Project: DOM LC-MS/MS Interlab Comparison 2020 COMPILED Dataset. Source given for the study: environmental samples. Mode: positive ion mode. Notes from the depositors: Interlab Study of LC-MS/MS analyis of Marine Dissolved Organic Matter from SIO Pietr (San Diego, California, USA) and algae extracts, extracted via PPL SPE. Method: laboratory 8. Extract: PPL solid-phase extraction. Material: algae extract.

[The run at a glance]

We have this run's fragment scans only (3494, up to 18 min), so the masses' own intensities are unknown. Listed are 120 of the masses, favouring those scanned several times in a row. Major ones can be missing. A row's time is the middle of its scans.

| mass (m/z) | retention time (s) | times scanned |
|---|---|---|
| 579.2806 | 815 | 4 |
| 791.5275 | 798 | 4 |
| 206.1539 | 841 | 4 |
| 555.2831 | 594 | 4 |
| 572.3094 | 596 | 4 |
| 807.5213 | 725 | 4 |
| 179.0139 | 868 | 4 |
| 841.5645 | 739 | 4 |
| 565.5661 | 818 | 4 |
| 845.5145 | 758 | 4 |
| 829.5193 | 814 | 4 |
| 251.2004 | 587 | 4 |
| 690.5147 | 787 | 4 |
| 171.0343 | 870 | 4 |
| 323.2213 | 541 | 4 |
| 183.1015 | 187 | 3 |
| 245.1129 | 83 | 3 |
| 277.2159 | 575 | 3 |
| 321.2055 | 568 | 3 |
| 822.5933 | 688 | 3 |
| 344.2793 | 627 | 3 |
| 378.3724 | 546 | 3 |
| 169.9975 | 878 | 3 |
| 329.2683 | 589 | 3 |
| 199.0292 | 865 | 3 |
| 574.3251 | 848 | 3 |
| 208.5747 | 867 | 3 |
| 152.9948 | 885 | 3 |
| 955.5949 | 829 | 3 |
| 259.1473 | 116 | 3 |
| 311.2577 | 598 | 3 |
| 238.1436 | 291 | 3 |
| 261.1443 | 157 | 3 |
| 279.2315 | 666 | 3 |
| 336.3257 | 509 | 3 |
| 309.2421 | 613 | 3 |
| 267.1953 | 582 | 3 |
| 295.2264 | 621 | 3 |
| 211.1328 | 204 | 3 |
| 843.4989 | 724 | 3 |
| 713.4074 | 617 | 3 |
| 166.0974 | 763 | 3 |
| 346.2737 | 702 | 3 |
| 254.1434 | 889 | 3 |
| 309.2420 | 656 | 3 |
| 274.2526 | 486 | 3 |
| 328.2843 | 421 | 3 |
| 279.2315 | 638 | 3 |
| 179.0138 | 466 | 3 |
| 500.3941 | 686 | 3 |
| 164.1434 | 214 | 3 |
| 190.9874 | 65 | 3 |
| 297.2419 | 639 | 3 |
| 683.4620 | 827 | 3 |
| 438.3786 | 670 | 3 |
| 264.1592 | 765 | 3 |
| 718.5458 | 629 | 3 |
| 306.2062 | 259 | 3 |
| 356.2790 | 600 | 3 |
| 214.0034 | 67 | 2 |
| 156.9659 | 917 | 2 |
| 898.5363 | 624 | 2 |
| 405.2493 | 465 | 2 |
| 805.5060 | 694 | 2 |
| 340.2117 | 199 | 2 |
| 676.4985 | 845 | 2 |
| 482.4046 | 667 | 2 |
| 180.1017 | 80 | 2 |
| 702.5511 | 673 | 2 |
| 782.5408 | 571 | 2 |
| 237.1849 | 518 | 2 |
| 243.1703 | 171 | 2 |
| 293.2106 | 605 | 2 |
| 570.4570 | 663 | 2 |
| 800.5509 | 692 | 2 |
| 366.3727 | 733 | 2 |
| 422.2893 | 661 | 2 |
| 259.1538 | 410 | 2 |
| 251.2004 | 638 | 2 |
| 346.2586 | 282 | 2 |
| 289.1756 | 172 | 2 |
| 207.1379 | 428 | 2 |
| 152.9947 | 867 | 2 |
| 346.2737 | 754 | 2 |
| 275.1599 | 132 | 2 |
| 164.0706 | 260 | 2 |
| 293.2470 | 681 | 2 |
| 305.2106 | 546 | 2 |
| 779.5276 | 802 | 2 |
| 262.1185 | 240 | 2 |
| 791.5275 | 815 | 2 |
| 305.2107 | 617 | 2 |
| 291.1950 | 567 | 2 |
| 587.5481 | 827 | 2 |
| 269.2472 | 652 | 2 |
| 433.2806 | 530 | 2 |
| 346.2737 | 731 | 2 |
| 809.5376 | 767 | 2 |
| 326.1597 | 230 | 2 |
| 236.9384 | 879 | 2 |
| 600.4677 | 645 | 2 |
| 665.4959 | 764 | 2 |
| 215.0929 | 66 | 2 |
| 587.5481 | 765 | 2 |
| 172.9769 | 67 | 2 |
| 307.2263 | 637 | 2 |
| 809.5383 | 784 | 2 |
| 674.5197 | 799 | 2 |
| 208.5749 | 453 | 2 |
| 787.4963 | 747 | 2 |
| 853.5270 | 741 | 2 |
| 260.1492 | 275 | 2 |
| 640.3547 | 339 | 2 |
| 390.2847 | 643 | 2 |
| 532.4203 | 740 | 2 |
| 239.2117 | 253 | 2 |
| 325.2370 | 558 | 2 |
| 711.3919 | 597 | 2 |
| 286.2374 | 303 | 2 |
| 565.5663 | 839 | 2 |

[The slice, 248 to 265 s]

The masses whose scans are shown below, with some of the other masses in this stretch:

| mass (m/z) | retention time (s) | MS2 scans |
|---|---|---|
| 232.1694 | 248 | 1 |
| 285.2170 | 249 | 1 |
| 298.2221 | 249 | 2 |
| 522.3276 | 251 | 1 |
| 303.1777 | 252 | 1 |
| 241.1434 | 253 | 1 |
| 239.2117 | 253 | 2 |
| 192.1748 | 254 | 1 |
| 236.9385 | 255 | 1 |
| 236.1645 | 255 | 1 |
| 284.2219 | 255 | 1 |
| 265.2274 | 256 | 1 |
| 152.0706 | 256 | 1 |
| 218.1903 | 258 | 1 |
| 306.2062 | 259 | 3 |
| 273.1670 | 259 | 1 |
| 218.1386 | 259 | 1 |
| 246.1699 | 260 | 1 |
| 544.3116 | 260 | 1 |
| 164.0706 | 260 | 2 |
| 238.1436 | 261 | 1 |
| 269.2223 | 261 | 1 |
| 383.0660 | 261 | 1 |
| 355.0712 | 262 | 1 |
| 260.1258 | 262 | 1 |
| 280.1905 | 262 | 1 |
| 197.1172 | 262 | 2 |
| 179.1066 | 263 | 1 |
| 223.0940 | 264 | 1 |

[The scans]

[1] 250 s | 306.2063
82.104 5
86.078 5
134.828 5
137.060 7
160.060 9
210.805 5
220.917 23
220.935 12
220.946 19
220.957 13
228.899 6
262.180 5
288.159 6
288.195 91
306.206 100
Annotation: C18H28NO3+; most likely C18H27NO3 as [M+H]+. No structure assigned. (p = 0.74).
Peaks:
137.060: C8H9O2+
262.180: C16H24NO2+
288.195: C18H26NO2+
306.206: C18H28NO3+ (precursor)

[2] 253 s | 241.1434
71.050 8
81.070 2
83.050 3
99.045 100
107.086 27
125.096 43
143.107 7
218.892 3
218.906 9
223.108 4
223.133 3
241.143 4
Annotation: C13H21O4+; most likely C13H20O4 as [M+H]+. No structure assigned. (p = 0.82).
Peaks:
71.050: C4H7O+
99.045: C5H7O2+
107.086: C8H11+
125.096: C8H13O+
143.107: C8H15O2+
241.143: C13H21O4+ (precursor)
Structure candidates for C13H20O4 [M+H]+, most likely first:
6,6-dimethylundecane-2,5,7,10-tetrone, CC(=O)CCC(=O)C(C)(C)C(=O)CCC(C)=O (in silico), p=0.13
tridecane-2,5,9,12-tetrone, CC(=O)CCC(=O)CCCC(=O)CCC(C)=O, p=0.08
CC12CCC3(OO1)C(C)(C)CCC(=O)C3(C)O2, p=0.03
not listed, p=0.76

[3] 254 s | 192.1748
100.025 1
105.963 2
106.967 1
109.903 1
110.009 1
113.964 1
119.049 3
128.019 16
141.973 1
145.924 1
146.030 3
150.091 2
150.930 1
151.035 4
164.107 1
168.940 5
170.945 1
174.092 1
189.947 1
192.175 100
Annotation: No formula scored well. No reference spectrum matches.

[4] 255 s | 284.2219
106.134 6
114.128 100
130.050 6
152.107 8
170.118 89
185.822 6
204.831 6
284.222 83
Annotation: The ion is C16H30NO3+. (p = 0.94).
Peaks:
114.128: C7H16N+
130.050: C5H8NO3+
152.107: C9H14NO+
170.118: C9H16NO2+
284.222: C16H30NO3+ (precursor)

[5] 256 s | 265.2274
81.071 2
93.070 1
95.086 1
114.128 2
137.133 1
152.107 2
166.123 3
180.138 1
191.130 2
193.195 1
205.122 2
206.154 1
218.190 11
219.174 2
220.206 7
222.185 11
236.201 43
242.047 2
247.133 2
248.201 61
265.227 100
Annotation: The ion is C16H29N2O+. (p = 0.94).
Peaks:
166.123: C10H16NO+
218.190: C15H24N+
220.206: C15H26N+
222.185: C14H24NO+
236.201: C15H26NO+
248.201: C16H26NO+
265.227: C16H29N2O+ (precursor)

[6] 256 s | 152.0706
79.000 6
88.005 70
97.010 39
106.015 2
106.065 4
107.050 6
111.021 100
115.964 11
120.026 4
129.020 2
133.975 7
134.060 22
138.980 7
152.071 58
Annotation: The ion is C8H10NO2+. Some main peaks are unassigned, so the spectrum may be mixed.

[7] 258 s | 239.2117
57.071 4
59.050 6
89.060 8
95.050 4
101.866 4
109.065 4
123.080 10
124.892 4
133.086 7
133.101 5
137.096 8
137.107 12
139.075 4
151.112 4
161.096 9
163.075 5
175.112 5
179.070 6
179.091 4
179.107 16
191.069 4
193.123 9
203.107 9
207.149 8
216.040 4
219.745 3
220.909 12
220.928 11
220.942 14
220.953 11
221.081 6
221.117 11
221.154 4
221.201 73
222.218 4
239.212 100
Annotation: The ion is C14H27N2O+. A better scan would help confirm this.

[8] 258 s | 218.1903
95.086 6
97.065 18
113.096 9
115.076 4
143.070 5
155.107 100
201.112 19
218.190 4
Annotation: Small ions: 95.086 C7H11+. No formula scored well. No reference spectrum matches.

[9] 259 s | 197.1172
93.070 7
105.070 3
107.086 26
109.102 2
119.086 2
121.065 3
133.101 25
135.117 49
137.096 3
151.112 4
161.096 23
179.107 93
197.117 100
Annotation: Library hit: Loliolide; C11H16O3; [M+H]+; CC1(C)CC(O)CC2(C)OC(=O)C=C12.
Peaks:
93.070: C7H9+
105.070: C8H9+
107.086: C8H11+
109.102: C8H13+
119.086: C9H11+
121.065: C8H9O+
133.101: C10H13+
135.117: C10H15+
137.096: C9H13O+
151.112: C10H15O+
161.096: C11H13O+
179.107: C11H15O2+
197.117: C11H17O3+ (precursor)

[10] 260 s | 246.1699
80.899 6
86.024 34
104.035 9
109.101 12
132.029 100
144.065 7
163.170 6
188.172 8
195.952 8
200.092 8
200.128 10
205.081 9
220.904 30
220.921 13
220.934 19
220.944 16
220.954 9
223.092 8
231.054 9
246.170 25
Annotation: The ion is C12H24NO4+. A better scan would help confirm this. (p = 0.98).
Peaks:
109.101: C8H13+
200.128: C10H18NO3+
246.170: C12H24NO4+ (precursor)

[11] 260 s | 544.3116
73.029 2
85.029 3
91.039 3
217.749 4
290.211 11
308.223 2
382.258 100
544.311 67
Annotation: Ion formula probably C27H46NO10+. (p = 0.68).
Peaks:
382.258: C21H36NO5+
544.311: C27H46NO10+ (precursor)

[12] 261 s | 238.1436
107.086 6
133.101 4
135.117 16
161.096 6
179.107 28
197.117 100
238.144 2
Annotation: The ion is C13H20NO3+. (p = 0.91).
Peaks:
107.086: C8H11+
133.101: C10H13+
135.117: C10H15+
161.096: C11H13O+
179.107: C11H15O2+
197.117: C11H17O3+
238.144: C13H20NO3+ (precursor)

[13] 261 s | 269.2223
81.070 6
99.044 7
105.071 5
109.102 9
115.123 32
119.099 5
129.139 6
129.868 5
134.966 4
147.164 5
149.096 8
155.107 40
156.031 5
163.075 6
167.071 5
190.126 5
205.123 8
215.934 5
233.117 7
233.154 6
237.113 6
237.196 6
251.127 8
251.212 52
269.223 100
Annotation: Ion formula probably C15H29N2O2+. (p = 0.51).
Peaks:
81.070: C6H9+
99.044: C5H7O2+
105.071: C8H9+
109.102: C8H13+
115.123: C6H15N2+
129.139: C7H17N2+
155.107: C9H15O2+
237.196: C14H25N2O+
251.212: C15H27N2O+
269.223: C15H29N2O2+ (precursor)

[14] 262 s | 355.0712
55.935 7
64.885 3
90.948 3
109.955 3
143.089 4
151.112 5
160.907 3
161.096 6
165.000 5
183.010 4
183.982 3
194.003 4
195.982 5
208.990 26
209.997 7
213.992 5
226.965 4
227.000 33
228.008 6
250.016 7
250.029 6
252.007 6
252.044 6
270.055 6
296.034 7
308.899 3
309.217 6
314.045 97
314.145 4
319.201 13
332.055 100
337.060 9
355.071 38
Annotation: Reads as iron adduct ion (FeC14H21NO6+). (p = 0.56)

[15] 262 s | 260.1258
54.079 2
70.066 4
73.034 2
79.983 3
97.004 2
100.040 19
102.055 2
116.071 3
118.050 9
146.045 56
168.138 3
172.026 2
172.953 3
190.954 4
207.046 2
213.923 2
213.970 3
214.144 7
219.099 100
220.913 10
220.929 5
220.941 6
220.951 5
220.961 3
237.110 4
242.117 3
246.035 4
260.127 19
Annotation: C13H19NNaO3+; most likely C13H19NO3 as [M+Na]+. No structure assigned. This ion alone may not settle the call. (p = 0.71).
Peaks:
100.040: C4H6NO2+
118.050: C4H8NO3+
219.099: C11H16NaO3+
260.127: C13H19NNaO3+ (precursor)

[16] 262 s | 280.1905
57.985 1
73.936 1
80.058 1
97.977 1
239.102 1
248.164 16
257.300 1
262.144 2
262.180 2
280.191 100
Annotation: C16H26NO3+; most likely C16H25NO3 as [M+H]+. No structure assigned. (p = 0.73).
Peaks:
248.164: C15H22NO2+
262.180: C16H24NO2+
280.191: C16H26NO3+ (precursor)

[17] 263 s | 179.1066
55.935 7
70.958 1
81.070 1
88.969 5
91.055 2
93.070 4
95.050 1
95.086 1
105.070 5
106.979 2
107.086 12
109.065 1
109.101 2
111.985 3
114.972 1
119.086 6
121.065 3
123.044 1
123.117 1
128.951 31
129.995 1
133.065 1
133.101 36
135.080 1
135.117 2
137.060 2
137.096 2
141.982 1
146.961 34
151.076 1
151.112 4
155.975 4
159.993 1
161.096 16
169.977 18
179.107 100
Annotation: The ion is C11H15O2+.

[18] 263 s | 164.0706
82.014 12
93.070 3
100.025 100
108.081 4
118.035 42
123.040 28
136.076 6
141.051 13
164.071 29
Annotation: The ion is C9H10NO2+. A better scan would help confirm this. Some main peaks are unassigned, so the spectrum may be mixed.

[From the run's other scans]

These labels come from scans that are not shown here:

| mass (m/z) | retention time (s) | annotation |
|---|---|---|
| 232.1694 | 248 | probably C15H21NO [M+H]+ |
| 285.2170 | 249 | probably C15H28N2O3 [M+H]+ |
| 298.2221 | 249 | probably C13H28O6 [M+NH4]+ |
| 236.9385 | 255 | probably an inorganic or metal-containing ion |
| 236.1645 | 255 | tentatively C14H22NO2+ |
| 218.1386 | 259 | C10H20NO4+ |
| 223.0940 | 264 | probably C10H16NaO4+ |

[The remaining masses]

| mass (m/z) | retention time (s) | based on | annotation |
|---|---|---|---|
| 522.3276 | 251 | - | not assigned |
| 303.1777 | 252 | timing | probably [M+Na]+ of the molecule that gives 298.2221 (C13H28O6) |
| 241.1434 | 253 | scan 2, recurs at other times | probably C13H20O4 [M+H]+ (perhaps background, or a peak's tail) |
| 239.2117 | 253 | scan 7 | probably C14H27N2O+ |
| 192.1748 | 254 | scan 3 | not assigned |
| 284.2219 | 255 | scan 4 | C16H30NO3+ |
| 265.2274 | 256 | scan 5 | C16H29N2O+ |
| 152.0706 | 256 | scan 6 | probably C8H10NO2+ (the spectrum may be mixed) |
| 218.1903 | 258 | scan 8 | not assigned |
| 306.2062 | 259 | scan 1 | probably C18H27NO3 [M+H]+ |
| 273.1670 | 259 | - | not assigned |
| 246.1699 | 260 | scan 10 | probably C12H24NO4+ |
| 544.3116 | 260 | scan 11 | tentatively C27H46NO10+ |
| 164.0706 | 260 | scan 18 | probably C9H10NO2+ (the spectrum may be mixed) |
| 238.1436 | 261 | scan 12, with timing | probably [M+H]+ of the molecule that gives 260.1258 (C13H19NO3) |
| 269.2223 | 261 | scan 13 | tentatively C15H29N2O2+ |
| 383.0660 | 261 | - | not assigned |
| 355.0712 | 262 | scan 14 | probably an iron adduct ion |
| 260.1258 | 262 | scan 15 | probably C13H19NO3 [M+Na]+ |
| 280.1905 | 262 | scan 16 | probably C16H25NO3 [M+H]+ |
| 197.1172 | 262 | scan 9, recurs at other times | putatively Loliolide, C11H16O3 [M+H]+ (perhaps background, or a peak's tail) |
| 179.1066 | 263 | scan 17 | probably C11H15O2+ |

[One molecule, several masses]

- At 249 s, 2 masses probably come from one molecule, C13H28O6: 298.2221 [M+NH4]+ and 303.1777 [M+Na]+.
- At 262 s, 2 masses probably come from one molecule, C13H19NO3: 260.1258 [M+Na]+ and 238.1436 [M+H]+.